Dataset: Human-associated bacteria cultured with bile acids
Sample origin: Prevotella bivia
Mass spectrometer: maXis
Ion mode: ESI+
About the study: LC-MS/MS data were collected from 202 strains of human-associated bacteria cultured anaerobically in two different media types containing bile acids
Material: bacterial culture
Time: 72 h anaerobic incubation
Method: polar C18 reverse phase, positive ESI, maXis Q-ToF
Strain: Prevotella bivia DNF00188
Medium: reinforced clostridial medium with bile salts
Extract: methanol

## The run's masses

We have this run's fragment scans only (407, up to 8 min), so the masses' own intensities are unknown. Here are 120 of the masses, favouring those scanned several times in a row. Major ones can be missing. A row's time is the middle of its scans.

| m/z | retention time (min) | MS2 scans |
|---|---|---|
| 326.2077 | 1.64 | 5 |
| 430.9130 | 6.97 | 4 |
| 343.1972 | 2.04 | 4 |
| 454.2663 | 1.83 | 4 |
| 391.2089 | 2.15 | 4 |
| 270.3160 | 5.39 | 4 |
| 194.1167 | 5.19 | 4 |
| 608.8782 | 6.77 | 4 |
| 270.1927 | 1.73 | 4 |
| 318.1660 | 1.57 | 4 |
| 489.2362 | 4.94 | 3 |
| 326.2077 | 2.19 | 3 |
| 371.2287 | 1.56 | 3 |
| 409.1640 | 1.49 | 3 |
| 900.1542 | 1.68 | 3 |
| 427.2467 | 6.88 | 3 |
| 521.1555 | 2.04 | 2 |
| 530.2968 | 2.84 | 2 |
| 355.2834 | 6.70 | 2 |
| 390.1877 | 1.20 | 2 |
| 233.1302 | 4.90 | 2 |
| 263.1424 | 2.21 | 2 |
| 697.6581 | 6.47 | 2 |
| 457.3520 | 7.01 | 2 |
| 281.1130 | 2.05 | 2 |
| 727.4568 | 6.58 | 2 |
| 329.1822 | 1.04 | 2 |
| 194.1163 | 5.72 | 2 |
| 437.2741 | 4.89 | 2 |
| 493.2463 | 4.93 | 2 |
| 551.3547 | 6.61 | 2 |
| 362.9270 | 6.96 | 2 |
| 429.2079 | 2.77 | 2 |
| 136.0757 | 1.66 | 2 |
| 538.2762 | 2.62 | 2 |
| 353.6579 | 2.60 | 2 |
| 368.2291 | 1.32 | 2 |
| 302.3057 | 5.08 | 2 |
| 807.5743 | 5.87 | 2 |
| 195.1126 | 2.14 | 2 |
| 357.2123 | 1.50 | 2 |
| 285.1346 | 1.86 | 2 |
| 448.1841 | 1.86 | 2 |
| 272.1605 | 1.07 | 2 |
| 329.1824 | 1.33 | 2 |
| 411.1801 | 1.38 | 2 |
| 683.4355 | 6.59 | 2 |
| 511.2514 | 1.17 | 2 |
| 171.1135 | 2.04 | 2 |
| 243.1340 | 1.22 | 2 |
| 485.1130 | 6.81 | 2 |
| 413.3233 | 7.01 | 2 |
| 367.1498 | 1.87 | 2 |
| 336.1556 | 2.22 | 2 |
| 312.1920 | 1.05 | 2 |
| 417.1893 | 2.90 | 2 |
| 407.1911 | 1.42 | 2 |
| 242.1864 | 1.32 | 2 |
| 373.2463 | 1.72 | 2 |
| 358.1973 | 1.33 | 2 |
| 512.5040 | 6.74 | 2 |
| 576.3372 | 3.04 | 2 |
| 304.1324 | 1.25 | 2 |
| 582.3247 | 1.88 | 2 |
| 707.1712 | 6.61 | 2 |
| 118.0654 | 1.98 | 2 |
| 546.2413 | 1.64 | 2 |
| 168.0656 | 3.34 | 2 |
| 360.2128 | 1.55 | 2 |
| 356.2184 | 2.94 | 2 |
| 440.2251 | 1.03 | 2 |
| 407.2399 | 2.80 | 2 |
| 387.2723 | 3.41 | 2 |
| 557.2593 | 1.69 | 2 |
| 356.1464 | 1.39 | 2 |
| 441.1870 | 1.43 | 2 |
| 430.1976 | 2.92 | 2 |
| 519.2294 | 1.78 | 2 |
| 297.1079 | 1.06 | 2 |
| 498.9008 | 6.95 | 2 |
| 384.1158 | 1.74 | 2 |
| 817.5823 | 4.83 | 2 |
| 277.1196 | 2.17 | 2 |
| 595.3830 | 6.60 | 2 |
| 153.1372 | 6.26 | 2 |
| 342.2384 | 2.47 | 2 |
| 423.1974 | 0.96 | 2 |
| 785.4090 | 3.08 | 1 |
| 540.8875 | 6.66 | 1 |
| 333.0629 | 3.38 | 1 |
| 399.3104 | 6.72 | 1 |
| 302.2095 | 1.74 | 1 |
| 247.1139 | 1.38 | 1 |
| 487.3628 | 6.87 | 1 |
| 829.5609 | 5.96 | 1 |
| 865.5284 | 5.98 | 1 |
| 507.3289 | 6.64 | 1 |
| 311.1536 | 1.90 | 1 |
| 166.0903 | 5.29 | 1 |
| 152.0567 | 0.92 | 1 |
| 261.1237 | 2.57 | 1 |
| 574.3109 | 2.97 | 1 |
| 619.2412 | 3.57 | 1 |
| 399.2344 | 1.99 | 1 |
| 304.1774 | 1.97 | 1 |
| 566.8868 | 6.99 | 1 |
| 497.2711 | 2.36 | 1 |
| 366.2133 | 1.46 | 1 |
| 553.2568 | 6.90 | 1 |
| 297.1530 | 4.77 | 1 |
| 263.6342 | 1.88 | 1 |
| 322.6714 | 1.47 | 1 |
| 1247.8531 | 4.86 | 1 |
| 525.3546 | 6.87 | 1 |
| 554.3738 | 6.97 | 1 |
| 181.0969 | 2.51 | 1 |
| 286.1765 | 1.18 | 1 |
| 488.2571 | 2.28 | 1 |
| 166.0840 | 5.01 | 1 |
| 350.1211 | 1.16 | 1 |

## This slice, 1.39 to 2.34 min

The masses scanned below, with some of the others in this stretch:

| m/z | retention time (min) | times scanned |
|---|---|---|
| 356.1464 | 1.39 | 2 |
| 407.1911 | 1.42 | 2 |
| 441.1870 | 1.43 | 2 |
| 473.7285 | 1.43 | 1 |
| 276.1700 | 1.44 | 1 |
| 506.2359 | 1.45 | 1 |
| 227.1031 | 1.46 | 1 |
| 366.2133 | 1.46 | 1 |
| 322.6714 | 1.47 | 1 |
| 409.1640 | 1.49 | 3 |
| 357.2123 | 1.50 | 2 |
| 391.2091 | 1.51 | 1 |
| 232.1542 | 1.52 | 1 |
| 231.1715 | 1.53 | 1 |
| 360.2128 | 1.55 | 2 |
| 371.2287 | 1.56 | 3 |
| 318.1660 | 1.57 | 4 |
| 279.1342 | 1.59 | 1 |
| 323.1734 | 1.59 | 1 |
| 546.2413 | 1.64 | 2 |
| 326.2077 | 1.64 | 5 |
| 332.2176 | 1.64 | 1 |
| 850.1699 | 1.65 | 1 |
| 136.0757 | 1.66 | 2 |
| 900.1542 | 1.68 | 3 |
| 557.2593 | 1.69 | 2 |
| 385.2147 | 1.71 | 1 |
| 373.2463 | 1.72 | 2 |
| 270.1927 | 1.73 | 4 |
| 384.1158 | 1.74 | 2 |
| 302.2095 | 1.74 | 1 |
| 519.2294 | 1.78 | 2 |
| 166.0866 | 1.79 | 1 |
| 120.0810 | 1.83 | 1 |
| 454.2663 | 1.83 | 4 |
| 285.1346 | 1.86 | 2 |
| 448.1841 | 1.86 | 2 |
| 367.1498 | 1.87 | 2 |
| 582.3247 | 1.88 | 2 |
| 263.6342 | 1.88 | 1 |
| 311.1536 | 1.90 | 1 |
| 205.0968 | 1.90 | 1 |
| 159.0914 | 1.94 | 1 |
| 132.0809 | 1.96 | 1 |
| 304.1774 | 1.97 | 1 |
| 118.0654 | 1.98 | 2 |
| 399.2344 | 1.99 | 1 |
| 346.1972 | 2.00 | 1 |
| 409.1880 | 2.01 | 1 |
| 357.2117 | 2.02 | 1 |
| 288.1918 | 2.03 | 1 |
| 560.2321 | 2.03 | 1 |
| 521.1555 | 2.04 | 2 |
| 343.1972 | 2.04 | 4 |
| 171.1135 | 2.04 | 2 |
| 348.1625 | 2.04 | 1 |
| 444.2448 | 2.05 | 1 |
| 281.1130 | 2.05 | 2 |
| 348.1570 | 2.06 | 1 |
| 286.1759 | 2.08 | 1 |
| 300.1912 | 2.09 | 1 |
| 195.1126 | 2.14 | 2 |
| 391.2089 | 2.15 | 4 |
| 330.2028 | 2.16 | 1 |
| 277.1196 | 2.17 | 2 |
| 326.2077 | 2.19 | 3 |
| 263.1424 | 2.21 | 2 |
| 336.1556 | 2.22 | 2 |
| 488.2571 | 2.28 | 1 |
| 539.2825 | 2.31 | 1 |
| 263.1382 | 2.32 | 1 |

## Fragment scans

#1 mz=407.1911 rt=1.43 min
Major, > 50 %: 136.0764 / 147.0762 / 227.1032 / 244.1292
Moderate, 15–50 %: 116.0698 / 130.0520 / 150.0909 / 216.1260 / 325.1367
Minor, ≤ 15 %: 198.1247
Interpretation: Tentative composition C19H27N4O6+. This scan alone may not settle the call.
Peak formulas, by exact mass:
  244.1292 C10H18N3O4+ (loss of C9H9NO2)
  227.1032 C10H15N2O4+ (loss of C9H12N2O2)
  216.1260 C13H16N2O+•
  198.1247 C9H16N3O2+
  150.0909 C9H12NO+
  147.0762 C5H11N2O3+
  136.0764 C8H10NO+
  130.0520 C8H6N2+•
  116.0698 C5H10NO2+
Chance of each structure for C19H26N4O6 [M+H]+:
  0.20 Tyr-Pro-Gln, NC(=O)CCC(NC(=O)C1CCCN1C(=O)C(N)Cc1ccc(O)cc1)C(=O)O
  0.03 CC(NC(=O)C1CCCN1C(=O)C(N)Cc1ccc(O)cc1)C(=O)NCC(=O)O (in silico)
  0.77 other

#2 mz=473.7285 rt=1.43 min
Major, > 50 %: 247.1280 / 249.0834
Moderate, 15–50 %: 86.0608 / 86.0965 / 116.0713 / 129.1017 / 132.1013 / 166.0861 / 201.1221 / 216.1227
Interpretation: Small ions: 116.0713 C5H10NO2+, 86.0965 C5H12N+, 86.0608 C4H8NO+. Formula: undetermined. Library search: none.

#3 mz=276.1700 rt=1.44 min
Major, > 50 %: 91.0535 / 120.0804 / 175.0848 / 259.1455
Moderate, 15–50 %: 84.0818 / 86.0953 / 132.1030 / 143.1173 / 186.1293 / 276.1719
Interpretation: The ion is C15H22N3O2+. This scan alone may not settle the call.

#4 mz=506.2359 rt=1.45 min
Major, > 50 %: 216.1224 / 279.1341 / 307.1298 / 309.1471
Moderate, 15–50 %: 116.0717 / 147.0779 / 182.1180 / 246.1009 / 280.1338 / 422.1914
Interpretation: Tentative composition C21H36N3O11+. This scan alone may not settle the call.
Peak formulas, by exact mass:
  422.1914 C20H28N3O7+
  280.1338 C18H18NO2+
  279.1341 C14H19N2O4+
  246.1009 C13H14N2O3+•
  216.1224 C10H18NO4+
  182.1180 C10H16NO2+

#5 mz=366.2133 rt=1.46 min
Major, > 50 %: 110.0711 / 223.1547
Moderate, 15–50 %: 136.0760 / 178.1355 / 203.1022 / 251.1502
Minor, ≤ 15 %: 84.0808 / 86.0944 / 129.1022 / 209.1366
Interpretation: Tentatively CCC(C)C(NC(=O)C(N)Cc1cnc[nH]1)C(=O)N1CCCC1C(=O)O or a related isomer (C17H27N5O4, [M+H]+).
Peak formulas, by exact mass:
  251.1502 C12H19N4O2+ (loss of C5H9NO2)
  223.1547 C11H19N4O+ (loss of C6H9NO3)
  203.1022 C8H15N2O4+ (loss of C9H13N3)
  178.1355 C12H18O+•
  136.0760 C8H10NO+
  129.1022 C6H13N2O+
  110.0711 C5H8N3+
  84.0808 C5H10N+
Chance of each structure for C17H27N5O4 [M+H]+:
  0.10 CCC(C)C(NC(=O)C(N)Cc1cnc[nH]1)C(=O)N1CCCC1C(=O)O
  0.07 CC(C)CC(NC(=O)C(N)Cc1cnc[nH]1)C(=O)N1CCCC1C(=O)O
  0.83 other

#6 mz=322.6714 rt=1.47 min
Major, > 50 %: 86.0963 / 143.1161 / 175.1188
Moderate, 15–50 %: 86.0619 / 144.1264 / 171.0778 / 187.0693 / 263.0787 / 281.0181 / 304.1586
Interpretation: Small ions: 86.0963 C5H12N+. Formula: undetermined. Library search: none.

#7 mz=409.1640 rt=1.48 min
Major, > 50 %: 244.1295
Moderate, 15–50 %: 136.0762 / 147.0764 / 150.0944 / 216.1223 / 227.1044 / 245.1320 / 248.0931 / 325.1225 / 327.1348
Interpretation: Small ions: 147.0764 C5H11N2O3+, 136.0762 C8H10NO+. Formula: undetermined. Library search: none.

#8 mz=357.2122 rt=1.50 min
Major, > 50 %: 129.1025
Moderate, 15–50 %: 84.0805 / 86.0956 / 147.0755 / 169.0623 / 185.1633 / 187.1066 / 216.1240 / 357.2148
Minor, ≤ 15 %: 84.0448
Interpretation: Tentatively Ile-Pro-Gln, CCC(C)C(N)C(=O)N1CCCC1C(=O)NC(CCC(N)=O)C(=O)O or a related isomer (C16H28N4O5, [M+H]+). This scan alone may not settle the call.
Peak formulas, by exact mass:
  357.2148 C16H29N4O5+ precursor
  216.1240 C10H18NO4+ (loss of C6H11N3O)
  147.0755 C5H11N2O3+
  129.1025 C6H13N2O+
  86.0956 C5H12N+
  84.0805 C5H10N+
  84.0448 C4H6NO+
Chance of each structure for C16H28N4O5 [M+H]+:
  0.31 Ile-Pro-Gln, CCC(C)C(N)C(=O)N1CCCC1C(=O)NC(CCC(N)=O)C(=O)O
  0.16 Leu-Pro-Gln, CC(C)CC(N)C(=O)N1CCCC1C(=O)NC(CCC(N)=O)C(=O)O
  0.53 other

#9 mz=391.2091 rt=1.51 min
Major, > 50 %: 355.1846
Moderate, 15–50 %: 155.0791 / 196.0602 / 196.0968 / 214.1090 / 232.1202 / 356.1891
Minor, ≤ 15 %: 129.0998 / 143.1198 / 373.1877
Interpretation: Tentative composition C17H31N2O8+. This scan alone may not settle the call.
Peak formulas, by exact mass:
  355.1846 C17H27N2O6+ (loss of 2 H2O)
  214.1090 C13H14N2O+•
  196.0968 C10H14NO3+ (loss of C7H17NO5)
  196.0602 C9H10NO4+

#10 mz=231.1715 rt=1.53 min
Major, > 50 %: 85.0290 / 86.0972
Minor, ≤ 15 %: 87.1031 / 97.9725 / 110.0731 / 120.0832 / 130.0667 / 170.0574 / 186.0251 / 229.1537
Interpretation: Tentatively ValylIsoleucine, CCC(C)C(NC(=O)C(N)C(C)C)C(=O)O or a related isomer (C11H22N2O3, [M+H]+). Class: Carboxylic acids and derivatives. This scan alone may not settle the call.
Peak formulas, by exact mass:
  86.0972 C5H12N+ (loss of C6H11NO3)
  85.0290 C4H5O2+ (loss of C7H18N2O)

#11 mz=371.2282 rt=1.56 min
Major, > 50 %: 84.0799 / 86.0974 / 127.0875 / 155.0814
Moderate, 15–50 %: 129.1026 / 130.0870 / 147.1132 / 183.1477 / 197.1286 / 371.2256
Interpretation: Tentative composition C17H31N4O5+.
Peak formulas, by exact mass:
  371.2256 C17H31N4O5+ precursor
  197.1286 C10H17N2O2+ (loss of C7H14N2O3)
  155.0814 C7H11N2O2+
  147.1132 C6H15N2O2+
  130.0870 C6H12NO2+
  129.1026 C6H13N2O+
  127.0875 C6H11N2O+
  86.0974 C5H12N+
  84.0799 C5H10N+

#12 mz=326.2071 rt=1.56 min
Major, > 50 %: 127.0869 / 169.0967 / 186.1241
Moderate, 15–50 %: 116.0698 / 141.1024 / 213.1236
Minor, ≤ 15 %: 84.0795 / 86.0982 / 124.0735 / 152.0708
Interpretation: Tentative composition C16H28N3O4+.
Peak formulas, by exact mass:
  213.1236 C10H17N2O3+ (loss of C6H11NO)
  186.1241 C8H16N3O2+ (loss of C8H12O2)
  169.0967 C8H13N2O2+ (loss of C8H15NO2)
  152.0708 C8H10NO2+ (loss of C8H18N2O2)
  141.1024 C7H13N2O+ (loss of C9H15NO3)
  127.0869 C6H11N2O+ (loss of C10H17NO3)
  116.0698 C5H10NO2+
Chance of each structure for C16H27N3O4 [M+H]+:
  0.22 CC(=O)N1CCN(C(=O)CC2(O)CCCCC2)CC(C(N)=O)C1
  0.17 Ile-Pro-Pro, CCC(C)C(N)C(=O)N1CCCC1C(=O)N1CCCC1C(=O)O
  0.11 Leu-Pro-Pro, CC(C)CC(N)C(=O)N1CCCC1C(=O)N1CCCC1C(=O)O
  0.50 other

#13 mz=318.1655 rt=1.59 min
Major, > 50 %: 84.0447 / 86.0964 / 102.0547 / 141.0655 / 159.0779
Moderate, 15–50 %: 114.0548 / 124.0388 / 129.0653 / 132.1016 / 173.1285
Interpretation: C13H24N3O6+; most likely C13H23N3O6 as [M+H]+. No structure assigned.
Peak formulas, by exact mass:
  173.1285 C8H17N2O2+ (loss of C5H7NO4)
  141.0655 C6H9N2O2+ (loss of C7H15NO4)
  132.1016 C6H14NO2+ (loss of C7H10N2O4)
  129.0653 C5H9N2O2+ (loss of C8H15NO4)
  124.0388 C6H6NO2+ (loss of C7H18N2O4)
  114.0548 C5H8NO2+
  102.0547 C4H8NO2+
  86.0964 C5H12N+
  84.0447 C4H6NO+
Chance of each structure for C13H23N3O6 [M+H]+:
  0.11 Gly-Glu-Leu, CC(C)CC(NC(=O)C(CCC(=O)O)NC(=O)CN)C(=O)O
  0.08 Gly-Glu-Ile, CCC(C)C(NC(=O)C(CCC(=O)O)NC(=O)CN)C(=O)O
  0.81 other

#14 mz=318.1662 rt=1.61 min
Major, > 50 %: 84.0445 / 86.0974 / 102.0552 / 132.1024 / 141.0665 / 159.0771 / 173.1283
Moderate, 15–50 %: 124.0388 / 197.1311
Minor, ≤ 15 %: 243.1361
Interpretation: C13H24N3O6+; most likely C13H23N3O6 as [M+H]+. No structure assigned.
Peak formulas, by exact mass:
  173.1283 C8H17N2O2+ (loss of C5H7NO4)
  159.0771 C6H11N2O3+ (loss of C7H13NO3)
  141.0665 C6H9N2O2+ (loss of C7H15NO4)
  132.1024 C6H14NO2+ (loss of C7H10N2O4)
  124.0388 C6H6NO2+ (loss of C7H18N2O4)
  102.0552 C4H8NO2+
  86.0974 C5H12N+
  84.0445 C4H6NO+
Chance of each structure for C13H23N3O6 [M+H]+:
  0.11 Gly-Glu-Leu, CC(C)CC(NC(=O)C(CCC(=O)O)NC(=O)CN)C(=O)O
  0.08 Gly-Glu-Ile, CCC(C)C(NC(=O)C(CCC(=O)O)NC(=O)CN)C(=O)O
  0.81 other

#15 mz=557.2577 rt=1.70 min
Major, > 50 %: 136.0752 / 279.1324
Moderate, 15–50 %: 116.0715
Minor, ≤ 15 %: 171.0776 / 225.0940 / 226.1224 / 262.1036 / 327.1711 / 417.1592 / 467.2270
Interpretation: Tentatively tyrosyl-proline, NC(Cc1ccc(O)cc1)C(=O)N1CCCC1C(=O)O or a related isomer (C14H18N2O4, [2M+H]+). Another ion of the same compound would help confirm this.
Peak formulas, by exact mass:
  327.1711 C19H23N2O3+
  262.1036 C9H16N3O6+
  226.1224 C15H16NO+
  136.0752 C8H10NO+
  116.0715 C5H10NO2+

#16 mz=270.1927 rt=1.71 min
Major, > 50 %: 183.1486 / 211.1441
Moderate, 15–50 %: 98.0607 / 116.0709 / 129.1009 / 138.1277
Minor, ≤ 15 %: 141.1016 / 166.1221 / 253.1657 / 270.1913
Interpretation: C12H24N5O2+; most likely C12H23N5O2 as [M+H]+. No structure assigned.
Peak formulas, by exact mass:
  270.1913 C12H24N5O2+ precursor
  253.1657 C12H21N4O2+ (loss of NH3)
  211.1441 C11H19N2O2+ (loss of CH5N3)
  183.1486 C10H19N2O+ (loss of C2H5N3O)
  166.1221 C10H16NO+ (loss of C2H8N4O)
  141.1016 C7H13N2O+ (loss of C5H11N3O)
  138.1277 C9H16N+ (loss of C3H8N4O2)
  116.0709 C5H10NO2+ (loss of C7H14N4)
  98.0607 C5H8NO+ (loss of C7H16N4O)
Chance of each structure for C12H23N5O2 [M+H]+:
  0.39 cyclo(L-Leu-Arg), CC(C)CC1NC(=O)C(CCCNC(=N)N)NC1=O
  0.06 CCC(C)C1NC(=O)C(CCCNC(=N)N)NC1=O (in silico)
  0.55 other

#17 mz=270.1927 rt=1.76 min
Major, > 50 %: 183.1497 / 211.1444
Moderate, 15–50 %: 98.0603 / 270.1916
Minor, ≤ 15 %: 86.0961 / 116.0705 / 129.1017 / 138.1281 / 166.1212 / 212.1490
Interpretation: C12H24N5O2+; most likely C12H23N5O2 as [M+H]+. No structure assigned.
Peak formulas, by exact mass:
  270.1916 C12H24N5O2+ precursor
  211.1444 C11H19N2O2+ (loss of CH5N3)
  183.1497 C10H19N2O+ (loss of C2H5N3O)
  166.1212 C8H14N4+•
  138.1281 C9H16N+ (loss of C3H8N4O2)
  129.1017 C6H13N2O+ (loss of C6H11N3O)
  116.0705 C5H10NO2+ (loss of C7H14N4)
  98.0603 C5H8NO+ (loss of C7H16N4O)
  86.0961 C5H12N+ (loss of C7H12N4O2)
Chance of each structure for C12H23N5O2 [M+H]+:
  0.44 cyclo(L-Leu-Arg), CC(C)CC1NC(=O)C(CCCNC(=N)N)NC1=O
  0.07 CCC(C)C1NC(=O)C(CCCNC(=N)N)NC1=O (in silico)
  0.49 other

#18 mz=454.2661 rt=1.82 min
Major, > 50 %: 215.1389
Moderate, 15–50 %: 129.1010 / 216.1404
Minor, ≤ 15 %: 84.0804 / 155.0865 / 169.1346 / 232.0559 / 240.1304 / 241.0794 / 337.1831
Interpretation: C21H36N5O6+; most likely C21H35N5O6 as [M+H]+. No structure assigned. This scan alone may not settle the call.
Peak formulas, by exact mass:
  240.1304 C6H18N5O5+
  232.0559 C7H10N3O6+
  215.1389 C10H19N2O3+
  169.1346 C9H17N2O+
  155.0865 C12H11+
  84.0804 C5H10N+
Chance of each structure for C21H35N5O6 [M+H]+:
  0.18 CC(C)C(NC(=O)C1CCCN1C(=O)C(CCCCN)NC(=O)C1CCC(=O)N1)C(=O)O (in silico)
  0.82 other

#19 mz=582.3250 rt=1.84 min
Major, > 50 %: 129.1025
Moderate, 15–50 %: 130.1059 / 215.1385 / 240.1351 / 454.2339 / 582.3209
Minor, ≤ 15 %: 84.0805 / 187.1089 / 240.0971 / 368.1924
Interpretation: C26H44N7O8+; most likely C26H43N7O8 as [M+H]+. No structure assigned.
Peak formulas, by exact mass:
  582.3209 C26H44N7O8+ precursor
  368.1924 C16H26N5O5+
  240.1351 C11H18N3O3+
  240.0971 C10H14N3O4+
  215.1385 C10H19N2O3+
  129.1025 C6H13N2O+
  84.0805 C5H10N+
Chance of each structure for C26H43N7O8 [M+H]+:
  0.14 CC(C)C(NC(=O)C1CCCN1C(=O)C(CCCCN)NC(=O)C(CCC(N)=O)NC(=O)C1CCC(=O)N1)C(=O)O (in silico)
  0.86 other

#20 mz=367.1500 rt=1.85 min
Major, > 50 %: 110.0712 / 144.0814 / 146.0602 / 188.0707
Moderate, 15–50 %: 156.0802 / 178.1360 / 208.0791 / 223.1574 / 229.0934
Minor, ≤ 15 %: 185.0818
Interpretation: Tentatively 1-beta-D-Glucopyranosyl-L-tryptophan, NC(Cc1cn(C2OC(CO)C(O)C(O)C2O)c2ccccc12)C(=O)O or a related isomer (C17H22N2O7, [M+H]+).
Peak formulas, by exact mass:
  229.0934 C10H15NO5+•
  223.1574 C13H21NO2+•
  188.0707 C11H10NO2+ (loss of C6H13NO5)
  185.0818 C9H13O4+ (loss of C8H10N2O3)
  178.1360 C12H18O+•
  156.0802 C11H10N+
  146.0602 C9H8NO+
  144.0814 C10H10N+
Chance of each structure for C17H22N2O7 [M+H]+:
  0.15 1-beta-D-Glucopyranosyl-L-tryptophan, NC(Cc1cn(C2OC(CO)C(O)C(O)C2O)c2ccccc12)C(=O)O
  0.05 Tryptophan 2-C-mannoside, NC(Cc1c(C2OC(CO)C(O)C(O)C2O)[nH]c2ccccc12)C(=O)O
  0.80 other

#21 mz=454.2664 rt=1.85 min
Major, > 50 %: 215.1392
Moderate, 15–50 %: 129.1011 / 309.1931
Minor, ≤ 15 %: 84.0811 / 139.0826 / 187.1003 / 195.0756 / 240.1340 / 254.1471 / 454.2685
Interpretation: Tentative composition C21H36N5O6+.
Peak formulas, by exact mass:
  454.2685 C21H36N5O6+ precursor
  309.1931 C15H25N4O3+ (loss of C6H11NO3)
  240.1340 C11H18N3O3+
  215.1392 C10H19N2O3+
  195.0756 C9H11N2O3+
  187.1003 C12H13NO+•
  84.0811 C5H10N+

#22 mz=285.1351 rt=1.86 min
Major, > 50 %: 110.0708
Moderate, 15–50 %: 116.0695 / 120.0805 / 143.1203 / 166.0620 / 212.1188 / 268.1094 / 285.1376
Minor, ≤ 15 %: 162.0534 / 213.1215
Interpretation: Tentatively CYCLO(-HIS-PHE), O=C1NC(Cc2cnc[nH]2)C(=O)NC1Cc1ccccc1 or a related isomer (C15H16N4O2, [M+H]+).
Peak formulas, by exact mass:
  285.1376 C15H17N4O2+ precursor
  268.1094 C15H14N3O2+ (loss of NH3)
  212.1188 C13H14N3+ (loss of C2H3NO2)
  166.0620 C7H8N3O2+ (loss of C8H9N)
  162.0534 C7H6N4O+•
  120.0805 C8H10N+ (loss of C7H7N3O2)
  110.0708 C5H8N3+ (loss of C10H9NO2)

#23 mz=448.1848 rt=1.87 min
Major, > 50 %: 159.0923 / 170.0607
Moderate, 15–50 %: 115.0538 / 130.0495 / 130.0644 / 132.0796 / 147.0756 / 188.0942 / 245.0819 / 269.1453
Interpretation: Tentative composition C20H26N5O7+. This scan alone may not settle the call.
Peak formulas, by exact mass:
  170.0607 C11H8NO+
  159.0923 C10H11N2+
  147.0756 C5H11N2O3+
  130.0644 C9H8N+
  130.0495 C5H8NO3+
  115.0538 C9H7+
Chance of each structure for C20H25N5O7 [M+H]+:
  0.15 NC(=O)CCC(NC(=O)C(CC(=O)O)NC(=O)C(N)Cc1c[nH]c2ccccc12)C(=O)O
  0.04 NC(=O)CC(NC(=O)C(CCC(=O)O)NC(=O)C(N)Cc1c[nH]c2ccccc12)C(=O)O
  0.04 NC(=O)CCC(NC(=O)C(Cc1c[nH]c2ccccc12)NC(=O)C(N)CC(=O)O)C(=O)O
  0.77 other

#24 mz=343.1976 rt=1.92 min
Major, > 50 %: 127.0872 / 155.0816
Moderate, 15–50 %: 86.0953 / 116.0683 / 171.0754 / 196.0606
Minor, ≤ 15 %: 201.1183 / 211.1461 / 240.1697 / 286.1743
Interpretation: Tentative composition C15H27N4O5+.
Peak formulas, by exact mass:
  240.1697 C12H22N3O2+ (loss of C3H5NO3)
  196.0606 C9H10NO4+ (loss of C6H17N3O)
  155.0816 C7H11N2O2+ (loss of C8H16N2O3)
  127.0872 C6H11N2O+
Chance of each structure for C15H26N4O5 [M+H]+:
  0.08 CC(C)CC(NC(=O)CNC(=O)C1CCCN1C(=O)CN)C(=O)O
  0.04 CCC(C)C(NC(=O)C1CCCN1C(=O)CN)C(=O)NCC(=O)O (in silico)
  0.88 other

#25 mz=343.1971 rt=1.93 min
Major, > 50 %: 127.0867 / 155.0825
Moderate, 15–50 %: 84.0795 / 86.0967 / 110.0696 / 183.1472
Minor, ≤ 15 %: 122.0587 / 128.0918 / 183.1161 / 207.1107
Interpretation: Tentative composition C15H27N4O5+. This scan alone may not settle the call.
Peak formulas, by exact mass:
  155.0825 C7H11N2O2+ (loss of C8H16N2O3)
  127.0867 C6H11N2O+
  122.0587 C5H6N4+•
  86.0967 C5H12N+

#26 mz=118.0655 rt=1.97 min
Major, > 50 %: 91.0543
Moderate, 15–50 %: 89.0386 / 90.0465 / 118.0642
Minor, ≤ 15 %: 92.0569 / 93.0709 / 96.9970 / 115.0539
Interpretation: The ion is C8H8N+.
Peak formulas, by exact mass:
  118.0642 C8H8N+ precursor
  91.0543 C7H7+ (loss of HCN)
  90.0465 C7H6+•
  89.0386 C7H5+ (loss of CH3N)

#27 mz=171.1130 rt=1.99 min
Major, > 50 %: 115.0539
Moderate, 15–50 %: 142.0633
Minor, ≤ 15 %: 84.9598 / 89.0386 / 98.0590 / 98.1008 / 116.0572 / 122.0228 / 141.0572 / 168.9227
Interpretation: Tentative composition C8H15N2O2+. Some main peaks are unassigned, so the spectrum may be mixed.

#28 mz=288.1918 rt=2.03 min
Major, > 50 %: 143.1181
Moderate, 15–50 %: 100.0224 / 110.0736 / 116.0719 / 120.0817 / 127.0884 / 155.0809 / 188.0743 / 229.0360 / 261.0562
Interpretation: Tentative composition C13H26N3O4+. This scan alone may not settle the call. Some main peaks are unassigned, so the spectrum may be mixed.

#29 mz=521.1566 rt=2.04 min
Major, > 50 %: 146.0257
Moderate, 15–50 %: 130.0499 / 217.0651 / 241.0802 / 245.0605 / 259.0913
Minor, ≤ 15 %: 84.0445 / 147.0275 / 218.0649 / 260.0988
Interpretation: Small ions: 130.0499 C5H8NO3+, 84.0445 C4H6NO+. Formula: undetermined. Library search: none.

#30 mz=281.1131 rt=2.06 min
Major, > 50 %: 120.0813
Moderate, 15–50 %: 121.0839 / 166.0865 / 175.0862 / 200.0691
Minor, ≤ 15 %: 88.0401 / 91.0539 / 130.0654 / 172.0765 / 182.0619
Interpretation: C13H16N2O5, [M+H]+: Asp-Phe or an isomer (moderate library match). NC(CC(=O)O)C(O)=NC(Cc1ccccc1)C(=O)O.
Peak formulas, by exact mass:
  200.0691 C9H12O5+•
  175.0862 C10H11N2O+ (loss of C3H6O4)
  172.0765 C11H10NO+ (loss of C2H7NO4)
  166.0865 C9H12NO2+ (loss of C4H5NO3)
  130.0654 C9H8N+ (loss of C4H9NO5)
  120.0813 C8H10N+ (loss of C5H7NO5)
  91.0539 C7H7+ (loss of C6H10N2O5)
  88.0401 C3H6NO2+ (loss of C10H11NO3)

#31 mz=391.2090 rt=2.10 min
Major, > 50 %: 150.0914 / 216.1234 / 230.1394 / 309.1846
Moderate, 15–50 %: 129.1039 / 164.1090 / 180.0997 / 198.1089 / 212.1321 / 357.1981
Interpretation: The ion is C17H31N2O8+. This scan alone may not settle the call.

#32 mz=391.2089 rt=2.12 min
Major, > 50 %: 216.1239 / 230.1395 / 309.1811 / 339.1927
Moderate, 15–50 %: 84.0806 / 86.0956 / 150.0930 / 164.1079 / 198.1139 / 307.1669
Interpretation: C17H31N2O8+; most likely C17H30N2O8 as [M+H]+. No structure assigned. This scan alone may not settle the call.
Peak formulas, by exact mass:
  309.1811 C16H25N2O4+
  307.1669 C16H23N2O4+
  230.1395 C11H20NO4+ (loss of C6H11NO4)
  216.1239 C10H18NO4+ (loss of C7H13NO4)
  164.1079 C10H14NO+
  86.0956 C5H12N+
  84.0806 C5H10N+

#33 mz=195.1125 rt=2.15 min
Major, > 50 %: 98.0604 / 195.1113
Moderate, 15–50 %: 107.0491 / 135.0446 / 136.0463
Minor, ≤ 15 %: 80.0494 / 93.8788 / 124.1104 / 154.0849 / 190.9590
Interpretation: Possibly a dimer of the ion at 98.0604. Small ions: 98.0604 C5H8NO+, 80.0494 C5H6N+. Formula candidates: C10H15N2O2+ 0.29. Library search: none.

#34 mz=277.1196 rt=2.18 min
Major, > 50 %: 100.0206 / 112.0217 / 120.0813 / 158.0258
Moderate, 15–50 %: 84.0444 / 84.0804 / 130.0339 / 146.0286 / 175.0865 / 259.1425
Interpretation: Tentative composition C14H17N2O4+. This scan alone may not settle the call. Some main peaks are unassigned, so the spectrum may be mixed.

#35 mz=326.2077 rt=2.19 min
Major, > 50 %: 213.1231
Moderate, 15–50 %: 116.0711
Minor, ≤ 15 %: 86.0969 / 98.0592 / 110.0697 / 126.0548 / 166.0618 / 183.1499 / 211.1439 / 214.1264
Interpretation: Tentatively Ile-Pro-Pro, CCC(C)C(N)C(=O)N1CCCC1C(=O)N1CCCC1C(=O)O or a related isomer (C16H27N3O4, [M+H]+).
Peak formulas, by exact mass:
  213.1231 C10H17N2O3+ (loss of C6H11NO)
  211.1439 C11H19N2O2+ (loss of C5H9NO2)
  183.1499 C10H19N2O+ (loss of C6H9NO3)
  116.0711 C5H10NO2+
  98.0592 C5H8NO+
  86.0969 C5H12N+
Chance of each structure for C16H27N3O4 [M+H]+:
  0.34 Ile-Pro-Pro, CCC(C)C(N)C(=O)N1CCCC1C(=O)N1CCCC1C(=O)O
  0.30 Leu-Pro-Pro, CC(C)CC(N)C(=O)N1CCCC1C(=O)N1CCCC1C(=O)O
  0.36 other

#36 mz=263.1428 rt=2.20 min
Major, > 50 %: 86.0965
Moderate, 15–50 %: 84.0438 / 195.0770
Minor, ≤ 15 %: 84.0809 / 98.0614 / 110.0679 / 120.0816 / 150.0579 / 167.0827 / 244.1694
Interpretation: Tentatively H-Ile-Met-OH, CCC(C)C(N)C(=O)NC(CCSC)C(=O)O or a related isomer (C11H22N2O3S, [M+H]+).
Peak formulas, by exact mass:
  150.0579 C5H12NO2S+ (loss of C6H11NO)
  120.0816 C8H10N+
  86.0965 C5H12N+ (loss of C6H11NO3S)
  84.0809 C5H10N+ (loss of C6H13NO3S)
  84.0438 C4H6NO+ (loss of C7H17NO2S)

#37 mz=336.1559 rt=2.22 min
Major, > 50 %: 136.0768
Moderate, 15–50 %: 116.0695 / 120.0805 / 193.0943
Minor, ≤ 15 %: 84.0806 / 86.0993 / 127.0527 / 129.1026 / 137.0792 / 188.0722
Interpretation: C16H22N3O5+; most likely C16H21N3O5 as [M+H]+. No structure assigned.

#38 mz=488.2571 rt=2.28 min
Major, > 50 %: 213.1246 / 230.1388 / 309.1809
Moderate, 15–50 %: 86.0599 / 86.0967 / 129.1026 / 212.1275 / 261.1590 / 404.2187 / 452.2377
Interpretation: C22H38N3O9+; most likely C22H37N3O9 as [M+H]+. No structure assigned.
Peak formulas, by exact mass:
  452.2377 C22H34N3O7+ (loss of 2 H2O)
  404.2187 C21H30N3O5+
  309.1809 C16H25N2O4+ (loss of C6H13NO5)
  261.1590 C15H21N2O2+
  230.1388 C11H20NO4+
  213.1246 C10H17N2O3+
  212.1275 C11H18NO3+
  129.1026 C6H13N2O+
  86.0967 C5H12N+
  86.0599 C4H8NO+
Chance of each structure for C22H37N3O9 [M+H]+:
  0.10 CC(C)CC(NCC(=O)C(O)C(O)C(O)CO)C(=O)N1CCCC1C(=O)N1CCCC1C(=O)O (in silico)
  0.06 CCC(C)C(NCC(=O)C(O)C(O)C(O)CO)C(=O)N1CCCC1C(=O)N1CCCC1C(=O)O (in silico)
  0.84 other

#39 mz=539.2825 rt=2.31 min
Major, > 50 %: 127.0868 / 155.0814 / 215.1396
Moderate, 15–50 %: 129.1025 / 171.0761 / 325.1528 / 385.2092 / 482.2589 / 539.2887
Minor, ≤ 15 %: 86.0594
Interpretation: C24H39N6O8+; most likely C24H38N6O8 as [M+H]+. No structure assigned.
Peak formulas, by exact mass:
  539.2887 C24H39N6O8+ precursor
  482.2589 C22H36N5O7+ (loss of C2H3NO)
  385.2092 C17H29N4O6+ (loss of C7H10N2O2)
  325.1528 C16H23NO6+•
  215.1396 C10H19N2O3+
  171.0761 C7H11N2O3+
  155.0814 C7H11N2O2+
  129.1025 C6H13N2O+
  127.0868 C6H11N2O+
  86.0594 C4H8NO+
Chance of each structure for C24H38N6O8 [M+H]+:
  0.21 CC(C)C(NC(=O)C1CCCN1C(=O)CNC(=O)C1CC(O)CN1C(=O)C1CCCN1C(=O)CN)C(=O)O (in silico)
  0.79 other

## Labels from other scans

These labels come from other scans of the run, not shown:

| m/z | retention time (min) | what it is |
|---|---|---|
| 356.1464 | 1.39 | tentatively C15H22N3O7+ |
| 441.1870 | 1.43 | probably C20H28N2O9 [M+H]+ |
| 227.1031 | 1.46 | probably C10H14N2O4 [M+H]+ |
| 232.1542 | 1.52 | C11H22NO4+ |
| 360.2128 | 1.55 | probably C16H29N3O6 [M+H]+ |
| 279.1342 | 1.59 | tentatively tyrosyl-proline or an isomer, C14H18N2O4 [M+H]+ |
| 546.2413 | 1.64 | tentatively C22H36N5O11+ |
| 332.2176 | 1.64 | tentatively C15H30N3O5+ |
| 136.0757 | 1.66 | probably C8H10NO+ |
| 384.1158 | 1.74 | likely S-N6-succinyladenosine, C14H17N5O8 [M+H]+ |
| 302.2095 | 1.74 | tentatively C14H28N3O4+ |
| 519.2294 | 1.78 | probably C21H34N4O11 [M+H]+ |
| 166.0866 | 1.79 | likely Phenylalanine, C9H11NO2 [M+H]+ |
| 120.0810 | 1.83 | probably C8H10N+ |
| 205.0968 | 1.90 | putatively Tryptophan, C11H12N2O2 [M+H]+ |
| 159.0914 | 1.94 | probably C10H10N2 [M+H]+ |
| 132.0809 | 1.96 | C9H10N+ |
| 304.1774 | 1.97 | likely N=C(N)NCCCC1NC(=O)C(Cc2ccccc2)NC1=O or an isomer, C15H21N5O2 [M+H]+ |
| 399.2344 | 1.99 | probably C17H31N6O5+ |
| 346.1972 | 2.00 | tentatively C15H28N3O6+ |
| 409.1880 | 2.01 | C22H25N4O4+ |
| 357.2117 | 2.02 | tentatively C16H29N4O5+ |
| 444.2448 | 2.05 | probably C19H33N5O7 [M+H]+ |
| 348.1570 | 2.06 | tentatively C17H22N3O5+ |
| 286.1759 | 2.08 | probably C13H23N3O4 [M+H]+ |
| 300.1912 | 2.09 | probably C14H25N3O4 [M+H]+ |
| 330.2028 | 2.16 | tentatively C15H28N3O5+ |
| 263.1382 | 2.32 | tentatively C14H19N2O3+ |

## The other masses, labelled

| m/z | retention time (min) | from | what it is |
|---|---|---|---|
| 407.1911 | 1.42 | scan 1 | tentatively C19H27N4O6+ |
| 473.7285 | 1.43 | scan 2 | unknown |
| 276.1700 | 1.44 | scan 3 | probably C15H22N3O2+ |
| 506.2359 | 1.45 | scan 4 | tentatively C21H36N3O11+ |
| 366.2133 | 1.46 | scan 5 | tentatively CCC(C)C(NC(=O)C(N)Cc1cnc[nH]1)C(=O)N1CCCC1C(=O)O or an isomer, C17H27N5O4 [M+H]+ |
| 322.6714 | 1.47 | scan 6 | unknown |
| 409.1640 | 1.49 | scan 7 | unknown |
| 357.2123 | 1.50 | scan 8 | tentatively Ile-Pro-Gln or an isomer, C16H28N4O5 [M+H]+ |
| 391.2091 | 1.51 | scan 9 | tentatively C17H31N2O8+ |
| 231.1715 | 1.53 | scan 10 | tentatively ValylIsoleucine or an isomer, C11H22N2O3 [M+H]+ |
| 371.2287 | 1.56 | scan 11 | tentatively C17H31N4O5+ |
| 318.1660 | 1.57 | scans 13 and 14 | probably C13H23N3O6 [M+H]+ |
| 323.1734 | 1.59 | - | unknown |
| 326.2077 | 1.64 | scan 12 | tentatively C16H28N3O4+ |
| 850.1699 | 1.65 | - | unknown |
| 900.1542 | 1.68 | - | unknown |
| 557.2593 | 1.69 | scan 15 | tentatively tyrosyl-proline or an isomer, C14H18N2O4 [2M+H]+ |
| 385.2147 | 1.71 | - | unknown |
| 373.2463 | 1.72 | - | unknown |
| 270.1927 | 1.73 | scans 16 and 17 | probably C12H23N5O2 [M+H]+ |
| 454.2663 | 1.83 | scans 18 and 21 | probably C21H35N5O6 [M+H]+ |
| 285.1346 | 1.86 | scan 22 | tentatively CYCLO(-HIS-PHE) or an isomer, C15H16N4O2 [M+H]+ |
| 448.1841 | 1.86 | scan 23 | tentatively C20H26N5O7+ |
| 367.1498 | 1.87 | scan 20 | tentatively 1-beta-D-Glucopyranosyl-L-tryptophan or an isomer, C17H22N2O7 [M+H]+ |
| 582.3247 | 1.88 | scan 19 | probably C26H43N7O8 [M+H]+ |
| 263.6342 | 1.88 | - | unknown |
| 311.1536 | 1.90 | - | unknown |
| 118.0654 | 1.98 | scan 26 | C8H8N+ |
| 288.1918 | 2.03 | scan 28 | tentatively C13H26N3O4+ (the spectrum may be mixed) |
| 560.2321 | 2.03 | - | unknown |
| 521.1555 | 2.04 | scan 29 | unknown |
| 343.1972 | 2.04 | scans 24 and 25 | tentatively C15H27N4O5+ |
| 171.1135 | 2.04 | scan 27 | tentatively C8H15N2O2+ (the spectrum may be mixed) |
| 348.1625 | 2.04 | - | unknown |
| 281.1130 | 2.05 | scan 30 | tentatively Asp-Phe or an isomer, C13H16N2O5 [M+H]+ |
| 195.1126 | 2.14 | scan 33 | unknown |
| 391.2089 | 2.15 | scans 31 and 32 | probably C17H30N2O8 [M+H]+ |
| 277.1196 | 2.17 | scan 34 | tentatively C14H17N2O4+ (the spectrum may be mixed) |
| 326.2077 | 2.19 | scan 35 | tentatively Ile-Pro-Pro or an isomer, C16H27N3O4 [M+H]+ |
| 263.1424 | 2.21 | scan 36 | tentatively H-Ile-Met-OH or an isomer, C11H22N2O3S [M+H]+ |
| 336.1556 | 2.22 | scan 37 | probably C16H21N3O5 [M+H]+ |
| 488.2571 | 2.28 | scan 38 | probably C22H37N3O9 [M+H]+ |
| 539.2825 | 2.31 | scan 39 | probably C24H38N6O8 [M+H]+ |